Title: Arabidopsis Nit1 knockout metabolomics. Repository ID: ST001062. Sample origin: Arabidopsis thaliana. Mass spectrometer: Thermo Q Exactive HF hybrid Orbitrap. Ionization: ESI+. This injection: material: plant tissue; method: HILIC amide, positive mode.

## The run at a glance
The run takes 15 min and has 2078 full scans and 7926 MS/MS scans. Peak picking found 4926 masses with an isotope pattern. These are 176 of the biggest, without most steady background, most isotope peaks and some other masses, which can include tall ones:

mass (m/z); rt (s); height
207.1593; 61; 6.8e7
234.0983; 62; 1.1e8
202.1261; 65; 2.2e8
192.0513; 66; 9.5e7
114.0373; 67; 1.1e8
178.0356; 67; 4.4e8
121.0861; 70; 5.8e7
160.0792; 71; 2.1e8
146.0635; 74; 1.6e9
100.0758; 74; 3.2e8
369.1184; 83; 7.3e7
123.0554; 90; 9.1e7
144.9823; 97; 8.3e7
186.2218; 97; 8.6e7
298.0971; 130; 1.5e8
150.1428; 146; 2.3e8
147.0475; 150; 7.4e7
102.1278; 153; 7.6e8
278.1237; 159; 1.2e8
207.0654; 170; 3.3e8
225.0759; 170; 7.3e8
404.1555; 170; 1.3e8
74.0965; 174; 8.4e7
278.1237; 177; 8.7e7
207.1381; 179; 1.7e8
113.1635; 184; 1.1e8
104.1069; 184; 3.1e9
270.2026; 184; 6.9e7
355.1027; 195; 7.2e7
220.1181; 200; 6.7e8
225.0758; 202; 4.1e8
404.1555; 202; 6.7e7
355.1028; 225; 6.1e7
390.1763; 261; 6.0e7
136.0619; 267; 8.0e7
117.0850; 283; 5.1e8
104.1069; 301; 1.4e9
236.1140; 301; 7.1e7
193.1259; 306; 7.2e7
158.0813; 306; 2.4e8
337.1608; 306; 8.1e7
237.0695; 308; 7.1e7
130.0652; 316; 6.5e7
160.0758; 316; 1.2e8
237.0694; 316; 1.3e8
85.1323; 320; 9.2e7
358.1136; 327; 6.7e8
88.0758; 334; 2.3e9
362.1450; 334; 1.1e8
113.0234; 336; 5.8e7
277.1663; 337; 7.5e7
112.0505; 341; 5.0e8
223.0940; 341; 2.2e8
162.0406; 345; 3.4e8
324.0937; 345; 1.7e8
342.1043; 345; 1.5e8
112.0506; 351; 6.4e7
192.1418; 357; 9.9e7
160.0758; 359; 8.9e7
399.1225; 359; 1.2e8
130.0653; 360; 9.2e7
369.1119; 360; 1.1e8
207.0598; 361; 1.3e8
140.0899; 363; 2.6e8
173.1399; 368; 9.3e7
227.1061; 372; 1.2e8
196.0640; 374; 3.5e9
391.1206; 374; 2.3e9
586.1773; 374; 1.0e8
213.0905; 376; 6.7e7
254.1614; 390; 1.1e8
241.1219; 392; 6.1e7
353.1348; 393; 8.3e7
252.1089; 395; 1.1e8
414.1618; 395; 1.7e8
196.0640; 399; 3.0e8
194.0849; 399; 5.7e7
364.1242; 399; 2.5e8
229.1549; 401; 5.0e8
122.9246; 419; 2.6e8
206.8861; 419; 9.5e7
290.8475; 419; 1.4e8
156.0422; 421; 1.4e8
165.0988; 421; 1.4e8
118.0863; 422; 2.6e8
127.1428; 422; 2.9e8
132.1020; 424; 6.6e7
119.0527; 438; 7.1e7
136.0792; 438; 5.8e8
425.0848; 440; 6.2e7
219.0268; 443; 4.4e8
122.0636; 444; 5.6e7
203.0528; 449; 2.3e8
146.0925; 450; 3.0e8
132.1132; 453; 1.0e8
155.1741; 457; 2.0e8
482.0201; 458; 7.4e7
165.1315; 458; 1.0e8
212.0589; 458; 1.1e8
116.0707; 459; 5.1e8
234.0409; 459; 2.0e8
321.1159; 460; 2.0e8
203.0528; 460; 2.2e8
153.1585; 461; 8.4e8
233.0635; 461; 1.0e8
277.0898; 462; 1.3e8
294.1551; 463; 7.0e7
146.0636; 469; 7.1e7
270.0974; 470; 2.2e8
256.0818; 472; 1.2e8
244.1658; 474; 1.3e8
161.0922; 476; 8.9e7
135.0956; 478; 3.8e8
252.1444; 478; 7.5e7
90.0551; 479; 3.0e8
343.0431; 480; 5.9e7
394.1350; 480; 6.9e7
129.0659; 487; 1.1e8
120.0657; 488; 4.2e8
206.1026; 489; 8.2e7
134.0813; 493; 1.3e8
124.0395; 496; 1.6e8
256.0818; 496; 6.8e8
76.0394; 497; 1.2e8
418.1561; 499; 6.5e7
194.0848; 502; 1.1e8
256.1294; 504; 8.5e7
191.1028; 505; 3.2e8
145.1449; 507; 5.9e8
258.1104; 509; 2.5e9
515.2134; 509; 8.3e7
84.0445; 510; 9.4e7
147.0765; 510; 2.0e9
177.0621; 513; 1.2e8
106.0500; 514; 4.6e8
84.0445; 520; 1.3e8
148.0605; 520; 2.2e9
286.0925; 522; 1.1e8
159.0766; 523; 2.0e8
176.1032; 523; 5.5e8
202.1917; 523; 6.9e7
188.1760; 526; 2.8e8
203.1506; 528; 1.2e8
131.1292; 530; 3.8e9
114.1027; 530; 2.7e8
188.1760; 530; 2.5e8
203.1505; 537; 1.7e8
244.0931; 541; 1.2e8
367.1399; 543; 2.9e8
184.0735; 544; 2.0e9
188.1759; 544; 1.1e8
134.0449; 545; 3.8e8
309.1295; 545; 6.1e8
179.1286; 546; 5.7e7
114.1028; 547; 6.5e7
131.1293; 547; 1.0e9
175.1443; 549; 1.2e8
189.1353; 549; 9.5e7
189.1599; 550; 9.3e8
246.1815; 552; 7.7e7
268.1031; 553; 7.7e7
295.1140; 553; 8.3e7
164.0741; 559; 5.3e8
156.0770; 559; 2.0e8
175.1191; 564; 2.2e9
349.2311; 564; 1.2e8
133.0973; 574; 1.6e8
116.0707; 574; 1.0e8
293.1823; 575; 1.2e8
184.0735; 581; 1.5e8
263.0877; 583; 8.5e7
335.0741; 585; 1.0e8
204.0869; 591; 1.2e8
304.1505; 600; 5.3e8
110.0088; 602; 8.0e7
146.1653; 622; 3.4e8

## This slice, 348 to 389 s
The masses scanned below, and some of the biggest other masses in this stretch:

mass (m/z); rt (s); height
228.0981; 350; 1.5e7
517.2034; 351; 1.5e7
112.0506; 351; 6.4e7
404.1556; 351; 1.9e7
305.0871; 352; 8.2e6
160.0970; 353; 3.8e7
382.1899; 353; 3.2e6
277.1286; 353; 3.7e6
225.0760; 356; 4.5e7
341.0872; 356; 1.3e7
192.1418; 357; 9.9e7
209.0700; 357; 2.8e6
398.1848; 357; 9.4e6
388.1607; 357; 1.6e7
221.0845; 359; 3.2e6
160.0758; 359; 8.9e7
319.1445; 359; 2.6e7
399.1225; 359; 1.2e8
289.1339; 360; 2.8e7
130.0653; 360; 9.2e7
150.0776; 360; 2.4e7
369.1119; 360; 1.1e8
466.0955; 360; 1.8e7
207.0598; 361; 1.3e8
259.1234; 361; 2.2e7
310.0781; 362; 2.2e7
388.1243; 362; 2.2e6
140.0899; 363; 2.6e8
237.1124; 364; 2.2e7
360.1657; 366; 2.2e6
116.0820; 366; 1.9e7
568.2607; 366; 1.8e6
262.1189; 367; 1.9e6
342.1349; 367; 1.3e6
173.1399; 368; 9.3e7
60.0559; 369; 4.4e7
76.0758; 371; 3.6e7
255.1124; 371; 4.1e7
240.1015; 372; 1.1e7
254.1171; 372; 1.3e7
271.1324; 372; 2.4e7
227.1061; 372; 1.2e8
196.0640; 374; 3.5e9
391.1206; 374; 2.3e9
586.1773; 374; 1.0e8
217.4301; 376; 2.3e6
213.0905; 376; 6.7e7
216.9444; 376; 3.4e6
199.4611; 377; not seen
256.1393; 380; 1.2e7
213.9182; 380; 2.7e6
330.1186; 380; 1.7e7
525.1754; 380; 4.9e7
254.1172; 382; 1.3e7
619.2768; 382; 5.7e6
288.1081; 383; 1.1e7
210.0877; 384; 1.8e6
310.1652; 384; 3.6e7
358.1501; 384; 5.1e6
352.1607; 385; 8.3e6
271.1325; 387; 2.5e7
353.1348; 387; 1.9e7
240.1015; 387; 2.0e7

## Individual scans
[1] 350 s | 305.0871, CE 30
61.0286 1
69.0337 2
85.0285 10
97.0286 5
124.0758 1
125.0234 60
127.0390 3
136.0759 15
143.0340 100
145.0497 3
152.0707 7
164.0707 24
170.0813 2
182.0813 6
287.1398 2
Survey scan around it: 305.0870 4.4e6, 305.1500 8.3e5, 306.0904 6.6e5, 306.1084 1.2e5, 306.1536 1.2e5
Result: Likely formula C12H16O9 ([M+H]+, ion C12H17O9+).
Peak formulas, by exact mass:
85.0285 C4H5O2+
97.0286 C5H5O2+
125.0234 C6H5O3+
143.0340 C6H7O4+

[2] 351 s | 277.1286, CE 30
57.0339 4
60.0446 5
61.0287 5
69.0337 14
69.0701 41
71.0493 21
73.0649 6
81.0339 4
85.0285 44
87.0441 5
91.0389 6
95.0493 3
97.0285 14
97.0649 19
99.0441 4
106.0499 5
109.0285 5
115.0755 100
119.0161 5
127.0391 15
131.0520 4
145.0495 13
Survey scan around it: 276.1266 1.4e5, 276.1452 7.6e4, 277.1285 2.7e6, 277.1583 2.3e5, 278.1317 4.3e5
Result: Level 3: related to the [M+H]+ ion of 4,4-dimethyl-3-[(2S,3R,4S,5S,6R)-3,4,5-trihydroxy-6-(hydroxymethyl)oxan-2-yl]oxyoxolan-2-one, CC1(C)COC(=O)C1OC1OC(CO)C(O)C(O)C1O, with -O (-15.9949 Da). That gives C12H20O7 ([M+H]+). The link is tentative.
Peak formulas, by exact mass:
57.0339 C3H5O+
61.0287 C2H5O2+
69.0337 C4H5O+
69.0701 C5H9+
71.0493 C4H7O+
81.0339 C5H5O+
85.0285 C4H5O2+
87.0441 C4H7O2+
91.0389 C3H7O3+
95.0493 C6H7O+
97.0285 C5H5O2+
97.0649 C6H9O+
99.0441 C5H7O2+
109.0285 C6H5O2+
115.0755 C6H11O2+
127.0391 C6H7O3+
145.0495 C6H9O4+

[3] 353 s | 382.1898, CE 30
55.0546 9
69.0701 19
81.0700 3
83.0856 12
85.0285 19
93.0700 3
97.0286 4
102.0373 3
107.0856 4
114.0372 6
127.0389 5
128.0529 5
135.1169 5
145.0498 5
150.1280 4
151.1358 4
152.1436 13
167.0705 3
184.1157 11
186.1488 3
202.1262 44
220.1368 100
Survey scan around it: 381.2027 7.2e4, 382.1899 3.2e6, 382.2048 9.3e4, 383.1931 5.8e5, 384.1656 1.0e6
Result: Ion formula C16H32NO7S+; adduct and structure open.
Peak formulas, by exact mass:
55.0546 C4H7+
69.0701 C5H9+
83.0856 C6H11+
85.0285 C4H5O2+
97.0286 C5H5O2+
114.0372 C5H8NS+
127.0389 C6H7O3+
128.0529 C6H10NS+
135.1169 C10H15+
145.0498 C6H9O4+
152.1436 C10H18N+
184.1157 C10H18NS+
202.1262 C10H20NOS+
220.1368 C10H22NO2S+

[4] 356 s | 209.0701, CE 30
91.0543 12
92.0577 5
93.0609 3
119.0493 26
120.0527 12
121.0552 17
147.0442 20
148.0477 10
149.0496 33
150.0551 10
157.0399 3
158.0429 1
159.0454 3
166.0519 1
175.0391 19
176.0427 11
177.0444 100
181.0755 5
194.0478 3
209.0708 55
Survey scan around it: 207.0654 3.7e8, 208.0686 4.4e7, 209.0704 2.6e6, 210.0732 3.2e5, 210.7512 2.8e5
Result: Precursor loses CH4O to 177.0444, C2H4O2 to 149.0496. Fragments with one fitting formula: 91.0543 C7H7+.

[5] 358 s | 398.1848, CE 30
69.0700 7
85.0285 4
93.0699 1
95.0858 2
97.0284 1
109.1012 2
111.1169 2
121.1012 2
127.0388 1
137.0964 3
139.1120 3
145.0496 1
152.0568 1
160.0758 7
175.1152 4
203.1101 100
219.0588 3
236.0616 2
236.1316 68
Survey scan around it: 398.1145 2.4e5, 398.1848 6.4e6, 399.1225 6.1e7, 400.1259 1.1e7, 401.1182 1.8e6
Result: Best ion formula, uncertain: C16H32NO8S+.
Peak formulas, by exact mass:
69.0700 C5H9+
85.0285 C4H5O2+
160.0758 C10H10NO+
203.1101 C10H19O2S+
236.1316 C10H22NO3S+

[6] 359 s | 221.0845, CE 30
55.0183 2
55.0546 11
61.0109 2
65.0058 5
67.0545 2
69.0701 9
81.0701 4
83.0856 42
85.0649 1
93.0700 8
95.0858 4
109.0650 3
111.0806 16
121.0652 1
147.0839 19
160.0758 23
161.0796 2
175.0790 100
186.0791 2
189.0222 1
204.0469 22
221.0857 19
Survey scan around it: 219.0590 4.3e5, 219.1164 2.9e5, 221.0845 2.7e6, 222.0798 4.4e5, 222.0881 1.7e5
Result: Likely formula C9H16O4S ([M+H]+, ion C9H17O4S+).
Chance of each structure for C9H16O4S [M+H]+:
CS(=O)CCCCCCC(=O)C(=O)O (in silico), p=0.16
not listed, p=0.84
Peak formulas, by exact mass:
55.0546 C4H7+
65.0058 CH5OS+
69.0701 C5H9+
81.0701 C6H9+
83.0856 C6H11+
93.0700 C7H9+
111.0806 C7H11O+
147.0839 C7H15OS+ (loss of C2H2O3)
175.0790 C8H15O2S+ (loss of CH2O2)
221.0857 precursor

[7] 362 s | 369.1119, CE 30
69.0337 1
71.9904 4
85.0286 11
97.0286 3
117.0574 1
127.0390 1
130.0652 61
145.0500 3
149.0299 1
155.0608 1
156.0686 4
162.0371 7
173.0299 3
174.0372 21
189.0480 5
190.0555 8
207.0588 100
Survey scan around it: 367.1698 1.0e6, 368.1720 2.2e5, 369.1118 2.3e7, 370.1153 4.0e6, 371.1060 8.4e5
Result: Ion formula C16H21N2O6S+; adduct and structure open.
Peak formulas, by exact mass:
85.0286 C4H5O2+
130.0652 C9H8N+
162.0371 C9H8NS+
174.0372 C10H8NS+
189.0480 C10H9N2S+
207.0588 C10H11N2OS+

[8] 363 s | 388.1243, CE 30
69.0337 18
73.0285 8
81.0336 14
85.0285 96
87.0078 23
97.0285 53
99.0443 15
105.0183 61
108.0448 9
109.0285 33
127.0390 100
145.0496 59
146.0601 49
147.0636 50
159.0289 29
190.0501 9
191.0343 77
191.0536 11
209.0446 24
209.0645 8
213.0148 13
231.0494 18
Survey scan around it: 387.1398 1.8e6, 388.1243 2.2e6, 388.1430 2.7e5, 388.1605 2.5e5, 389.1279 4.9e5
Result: Ion formula C16H22NO10+; adduct and structure open.
Peak formulas, by exact mass:
69.0337 C4H5O+
73.0285 C3H5O2+
81.0336 C5H5O+
85.0285 C4H5O2+
87.0078 C3H3O3+
97.0285 C5H5O2+
99.0443 C5H7O2+
105.0183 C3H5O4+
109.0285 C6H5O2+
127.0390 C6H7O3+
145.0496 C6H9O4+
159.0289 C6H7O5+
190.0501 C10H8NO3+
191.0343 C10H7O4+
209.0446 C10H9O5+
231.0494 C9H11O7+

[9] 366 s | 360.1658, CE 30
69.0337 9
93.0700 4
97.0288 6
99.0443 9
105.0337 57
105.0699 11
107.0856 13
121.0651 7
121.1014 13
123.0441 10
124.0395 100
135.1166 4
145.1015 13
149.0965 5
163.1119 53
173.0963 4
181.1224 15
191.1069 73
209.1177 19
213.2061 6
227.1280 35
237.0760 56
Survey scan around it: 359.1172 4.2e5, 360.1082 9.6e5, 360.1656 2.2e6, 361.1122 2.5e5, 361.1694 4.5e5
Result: Ion formula C16H26NO8+; adduct and structure open.
Peak formulas, by exact mass:
69.0337 C4H5O+
97.0288 C5H5O2+
99.0443 C5H7O2+
105.0337 C7H5O+
105.0699 C8H9+
107.0856 C8H11+
121.0651 C8H9O+
121.1014 C9H13+
123.0441 C7H7O2+
135.1166 C10H15+
145.1015 C11H13+
149.0965 C10H13O+
163.1119 C11H15O+
173.0963 C12H13O+
181.1224 C11H17O2+
191.1069 C12H15O2+
209.1177 C12H17O3+
227.1280 C12H19O4+

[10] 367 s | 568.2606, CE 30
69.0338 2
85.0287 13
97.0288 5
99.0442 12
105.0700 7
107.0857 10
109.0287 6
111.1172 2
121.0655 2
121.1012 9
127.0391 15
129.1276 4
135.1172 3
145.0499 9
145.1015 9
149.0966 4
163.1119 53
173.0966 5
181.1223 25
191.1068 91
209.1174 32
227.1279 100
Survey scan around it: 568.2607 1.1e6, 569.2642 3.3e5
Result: Likely formula C24H38O14 ([M+NH4]+, ion C24H42NO14+).
Peak formulas, by exact mass:
85.0287 C4H5O2+
97.0288 C5H5O2+
99.0442 C5H7O2+
105.0700 C8H9+
107.0857 C8H11+
109.0287 C6H5O2+
121.1012 C9H13+
127.0391 C6H7O3+
145.0499 C6H9O4+
145.1015 C11H13+
163.1119 C11H15O+
173.0966 C12H13O+
181.1223 C11H17O2+
191.1068 C12H15O2+
209.1174 C12H17O3+
227.1279 C12H19O4+

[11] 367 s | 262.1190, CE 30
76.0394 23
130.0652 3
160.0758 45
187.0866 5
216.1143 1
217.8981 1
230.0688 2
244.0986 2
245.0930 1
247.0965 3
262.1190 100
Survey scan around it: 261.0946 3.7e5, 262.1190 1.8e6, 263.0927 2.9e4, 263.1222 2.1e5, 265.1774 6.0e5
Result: Likely formula C13H15N3O3 ([M+H]+, ion C13H16N3O3+).
Peak formulas, by exact mass:
76.0394 C2H6NO2+
130.0652 C9H8N+
160.0758 C10H10NO+
187.0866 C11H11N2O+ (loss of C2H5NO2)
262.1190 precursor

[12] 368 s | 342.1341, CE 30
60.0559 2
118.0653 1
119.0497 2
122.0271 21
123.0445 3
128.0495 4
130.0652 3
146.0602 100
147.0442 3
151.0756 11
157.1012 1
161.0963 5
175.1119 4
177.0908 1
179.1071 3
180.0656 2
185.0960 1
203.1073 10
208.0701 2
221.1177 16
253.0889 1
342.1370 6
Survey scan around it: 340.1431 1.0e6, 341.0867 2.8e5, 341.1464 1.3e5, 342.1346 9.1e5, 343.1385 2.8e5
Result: Best ion formula, uncertain: C19H20NO5+.
Peak formulas, by exact mass:
128.0495 C9H6N+
146.0602 C9H8NO+
151.0756 C9H11O2+
161.0963 C11H13O+
203.1073 C13H15O2+
221.1177 C13H17O3+
342.1370 precursor

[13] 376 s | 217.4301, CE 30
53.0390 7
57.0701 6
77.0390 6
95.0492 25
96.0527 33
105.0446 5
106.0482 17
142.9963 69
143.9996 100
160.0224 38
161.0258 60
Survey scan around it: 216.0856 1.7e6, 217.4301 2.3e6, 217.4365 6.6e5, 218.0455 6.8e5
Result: Unassigned.

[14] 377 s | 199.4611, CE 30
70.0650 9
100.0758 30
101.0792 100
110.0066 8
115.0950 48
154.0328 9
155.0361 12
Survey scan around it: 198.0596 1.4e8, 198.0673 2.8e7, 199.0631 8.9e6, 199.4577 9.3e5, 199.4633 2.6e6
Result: Unassigned. The spectrum may be mixed.

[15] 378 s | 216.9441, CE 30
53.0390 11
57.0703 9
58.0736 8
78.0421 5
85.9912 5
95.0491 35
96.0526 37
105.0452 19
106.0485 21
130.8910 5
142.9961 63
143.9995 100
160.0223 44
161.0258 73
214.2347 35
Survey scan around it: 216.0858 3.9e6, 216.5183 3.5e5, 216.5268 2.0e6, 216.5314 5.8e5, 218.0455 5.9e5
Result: Not annotated.

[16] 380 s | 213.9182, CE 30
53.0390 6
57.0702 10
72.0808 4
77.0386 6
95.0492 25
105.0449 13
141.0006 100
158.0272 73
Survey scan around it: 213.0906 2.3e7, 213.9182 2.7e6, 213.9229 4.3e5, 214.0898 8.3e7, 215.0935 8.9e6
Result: Unassigned. The spectrum may be mixed.

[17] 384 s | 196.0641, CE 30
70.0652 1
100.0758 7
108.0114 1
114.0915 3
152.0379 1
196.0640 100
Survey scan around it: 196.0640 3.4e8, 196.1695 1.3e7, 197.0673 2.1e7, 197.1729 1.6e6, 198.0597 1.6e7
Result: [M+H]+ of MES (C6H13NO4S); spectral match. O=S(=O)(O)CCN1CCOCC1. Class: Organoheterocyclic compounds > Oxazinanes.
Peak formulas, by exact mass:
70.0652 C4H8N+
100.0758 C5H10NO+ methylene-morpholinium
108.0114 C2H6NO2S+ (loss of C4H8O2)
114.0915 C6H12NO+ (piece *CCN1CCOCC1)
152.0379 C4H10NO3S+ (loss of C2H4O)
196.0640 precursor

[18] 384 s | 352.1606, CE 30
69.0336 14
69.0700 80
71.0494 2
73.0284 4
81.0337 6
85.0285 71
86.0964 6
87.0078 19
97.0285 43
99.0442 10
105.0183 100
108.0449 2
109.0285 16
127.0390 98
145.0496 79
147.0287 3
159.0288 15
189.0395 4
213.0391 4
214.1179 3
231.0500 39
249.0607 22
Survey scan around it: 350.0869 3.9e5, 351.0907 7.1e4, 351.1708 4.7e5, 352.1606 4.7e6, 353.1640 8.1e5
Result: Likely formula C14H22O9 ([M+NH4]+, ion C14H26NO9+).
Chance of each structure for C14H22O9 [M+NH4]+:
CC(C)=CCOC1OC(COC(=O)CC(=O)O)C(O)C(O)C1O (in silico), p=0.10
C=CC(C)(C)OC1OC(COC(=O)CC(=O)O)C(O)C(O)C1O (in silico), p=0.04
not listed, p=0.86
Peak formulas, by exact mass:
69.0336 C4H5O+
69.0700 C5H9+
81.0337 C5H5O+
85.0285 C4H5O2+
87.0078 C3H3O3+
97.0285 C5H5O2+
99.0442 C5H7O2+
105.0183 C3H5O4+
109.0285 C6H5O2+
127.0390 C6H7O3+
145.0496 C6H9O4+
159.0288 C6H7O5+
249.0607 C9H13O8+

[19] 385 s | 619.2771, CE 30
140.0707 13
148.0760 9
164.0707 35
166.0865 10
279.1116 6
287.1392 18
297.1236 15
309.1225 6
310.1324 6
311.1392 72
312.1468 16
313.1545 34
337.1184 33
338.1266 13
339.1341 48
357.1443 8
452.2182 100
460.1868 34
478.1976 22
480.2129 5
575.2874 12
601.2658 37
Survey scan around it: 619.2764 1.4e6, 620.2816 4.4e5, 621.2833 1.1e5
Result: Likely formula C33H38N4O8 ([M+H]+, ion C33H39N4O8+). Class: Tetrapyrroles and derivatives.
Chance of each structure for C33H38N4O8 [M+H]+:
C=CC1=C(C)C(Cc2[nH]c(C3c4[nH]c(CC5NC(=O)C(C)=C5CCO)c(C)c4C(=O)C3C(=O)O)c(CCC(=O)O)c2C)NC1=O (in silico), p=0.17
not listed, p=0.83
Peak formulas, by exact mass:
140.0707 C7H10NO2+
148.0760 C9H10NO+
164.0707 C9H10NO2+
166.0865 C9H12NO2+
287.1392 C16H19N2O3+
297.1236 C17H17N2O3+
311.1392 C18H19N2O3+
312.1468 C18H20N2O3+•
313.1545 C18H21N2O3+
337.1184 C19H17N2O4+
338.1266 C19H18N2O4+•
339.1341 C19H19N2O4+
357.1443 C19H21N2O5+
452.2182 C25H30N3O5+
460.1868 C26H26N3O5+
478.1976 C26H28N3O6+
480.2129 C26H30N3O6+
575.2874 C32H39N4O6+ (loss of CO2)
601.2658 C33H37N4O7+ (loss of H2O)

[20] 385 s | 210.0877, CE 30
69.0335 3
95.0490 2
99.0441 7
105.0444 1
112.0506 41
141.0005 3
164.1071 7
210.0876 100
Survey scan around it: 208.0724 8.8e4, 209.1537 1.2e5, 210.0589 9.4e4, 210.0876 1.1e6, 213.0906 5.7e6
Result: Ion formula C9H12N3O3+; adduct and structure open.
Peak formulas, by exact mass:
69.0335 C4H5O+
95.0490 C6H7O+
99.0441 C5H7O2+
112.0506 C4H6N3O+ (loss of C5H6O2)
210.0876 precursor

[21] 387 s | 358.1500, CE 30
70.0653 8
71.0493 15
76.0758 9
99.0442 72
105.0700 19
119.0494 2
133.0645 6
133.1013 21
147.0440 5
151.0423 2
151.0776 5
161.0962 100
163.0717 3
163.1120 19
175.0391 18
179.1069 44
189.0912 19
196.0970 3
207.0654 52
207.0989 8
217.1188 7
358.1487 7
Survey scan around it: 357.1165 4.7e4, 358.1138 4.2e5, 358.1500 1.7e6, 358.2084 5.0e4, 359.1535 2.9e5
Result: Ion formula C16H24NO8+; adduct and structure open.
Peak formulas, by exact mass:
71.0493 C4H7O+
99.0442 C5H7O2+
105.0700 C8H9+
133.0645 C9H9O+
133.1013 C10H13+
147.0440 C9H7O2+
161.0962 C11H13O+
163.1120 C11H15O+
175.0391 C10H7O3+
179.1069 C11H15O2+
189.0912 C12H13O2+
207.0654 C11H11O4+
358.1487 precursor

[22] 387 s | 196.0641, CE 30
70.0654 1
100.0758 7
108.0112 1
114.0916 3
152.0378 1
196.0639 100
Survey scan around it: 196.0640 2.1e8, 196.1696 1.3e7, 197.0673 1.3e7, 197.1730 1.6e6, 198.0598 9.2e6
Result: Neutral formula C6H13NO4S ([M+H]+); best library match MES, SMILES O=S(=O)(O)CCN1CCOCC1. Class: Oxazinanes.
Peak formulas, by exact mass:
70.0654 C4H8N+
100.0758 C5H10NO+ methylene-morpholinium
108.0112 C2H6NO2S+ (loss of C4H8O2)
114.0916 C6H12NO+ (piece *CCN1CCOCC1)
152.0378 C4H10NO3S+ (loss of C2H4O)
196.0639 precursor

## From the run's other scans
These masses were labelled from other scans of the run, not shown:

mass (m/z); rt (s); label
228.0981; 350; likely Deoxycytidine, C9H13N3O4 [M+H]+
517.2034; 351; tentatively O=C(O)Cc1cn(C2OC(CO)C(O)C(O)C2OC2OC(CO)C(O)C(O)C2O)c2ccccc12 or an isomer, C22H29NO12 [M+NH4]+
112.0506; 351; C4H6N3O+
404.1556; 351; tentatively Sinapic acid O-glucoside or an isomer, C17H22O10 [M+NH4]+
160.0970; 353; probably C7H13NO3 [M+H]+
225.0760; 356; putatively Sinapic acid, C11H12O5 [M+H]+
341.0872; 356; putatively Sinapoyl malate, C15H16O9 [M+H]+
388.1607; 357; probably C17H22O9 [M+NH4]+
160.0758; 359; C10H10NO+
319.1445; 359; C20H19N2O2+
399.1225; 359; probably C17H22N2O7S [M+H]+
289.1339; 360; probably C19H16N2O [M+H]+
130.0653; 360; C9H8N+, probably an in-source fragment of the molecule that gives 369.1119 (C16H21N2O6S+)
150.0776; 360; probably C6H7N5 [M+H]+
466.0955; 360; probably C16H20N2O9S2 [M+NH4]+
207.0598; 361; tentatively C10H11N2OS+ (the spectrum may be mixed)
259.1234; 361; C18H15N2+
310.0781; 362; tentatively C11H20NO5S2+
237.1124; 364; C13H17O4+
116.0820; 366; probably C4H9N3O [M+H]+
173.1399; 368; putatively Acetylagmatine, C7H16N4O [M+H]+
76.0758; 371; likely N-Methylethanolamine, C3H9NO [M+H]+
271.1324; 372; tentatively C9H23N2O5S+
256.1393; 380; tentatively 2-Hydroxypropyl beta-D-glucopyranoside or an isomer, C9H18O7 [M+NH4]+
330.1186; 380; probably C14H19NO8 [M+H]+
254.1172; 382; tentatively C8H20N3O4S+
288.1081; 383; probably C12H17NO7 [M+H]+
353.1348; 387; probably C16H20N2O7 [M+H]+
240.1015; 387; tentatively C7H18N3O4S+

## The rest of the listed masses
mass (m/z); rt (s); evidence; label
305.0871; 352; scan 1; probably C12H16O9 [M+H]+
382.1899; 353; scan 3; C16H32NO7S+
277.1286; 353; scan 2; probably C12H20O7 [M+H]+
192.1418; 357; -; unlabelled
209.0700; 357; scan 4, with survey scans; probably an isotope peak of 207.0654
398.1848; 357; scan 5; tentatively C16H32NO8S+
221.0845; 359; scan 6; probably C9H16O4S [M+H]+
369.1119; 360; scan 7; C16H21N2O6S+
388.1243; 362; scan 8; C16H22NO10+
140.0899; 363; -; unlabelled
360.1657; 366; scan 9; C16H26NO8+
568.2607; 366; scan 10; probably C24H38O14 [M+NH4]+
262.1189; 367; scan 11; probably C13H15N3O3 [M+H]+
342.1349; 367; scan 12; tentatively C19H20NO5+
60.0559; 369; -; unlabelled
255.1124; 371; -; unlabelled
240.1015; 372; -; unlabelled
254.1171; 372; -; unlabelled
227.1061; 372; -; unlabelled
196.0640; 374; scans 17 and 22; putatively MES, C6H13NO4S [M+H]+, usually a lab contaminant
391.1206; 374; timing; probably [2M+H]+ of the molecule that gives 196.0640 (putatively MES), usually a lab contaminant
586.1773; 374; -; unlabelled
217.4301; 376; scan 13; unlabelled
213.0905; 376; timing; probably [M+NH4]+ of the molecule that gives 196.0640 (putatively MES), usually a lab contaminant
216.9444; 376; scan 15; unlabelled
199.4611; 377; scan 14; unlabelled
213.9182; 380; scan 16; unlabelled
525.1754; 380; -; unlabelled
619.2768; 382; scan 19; probably C33H38N4O8 [M+H]+
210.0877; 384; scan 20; C9H12N3O3+
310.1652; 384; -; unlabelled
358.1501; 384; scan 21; C16H24NO8+
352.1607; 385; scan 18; probably C14H22O9 [M+NH4]+
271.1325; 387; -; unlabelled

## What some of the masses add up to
- At 374 s, 3 masses probably come from one molecule, putatively MES (C6H13NO4S), usually a lab contaminant: 196.0640 [M+H]+, 213.0905 [M+NH4]+ and 391.1206 [2M+H]+.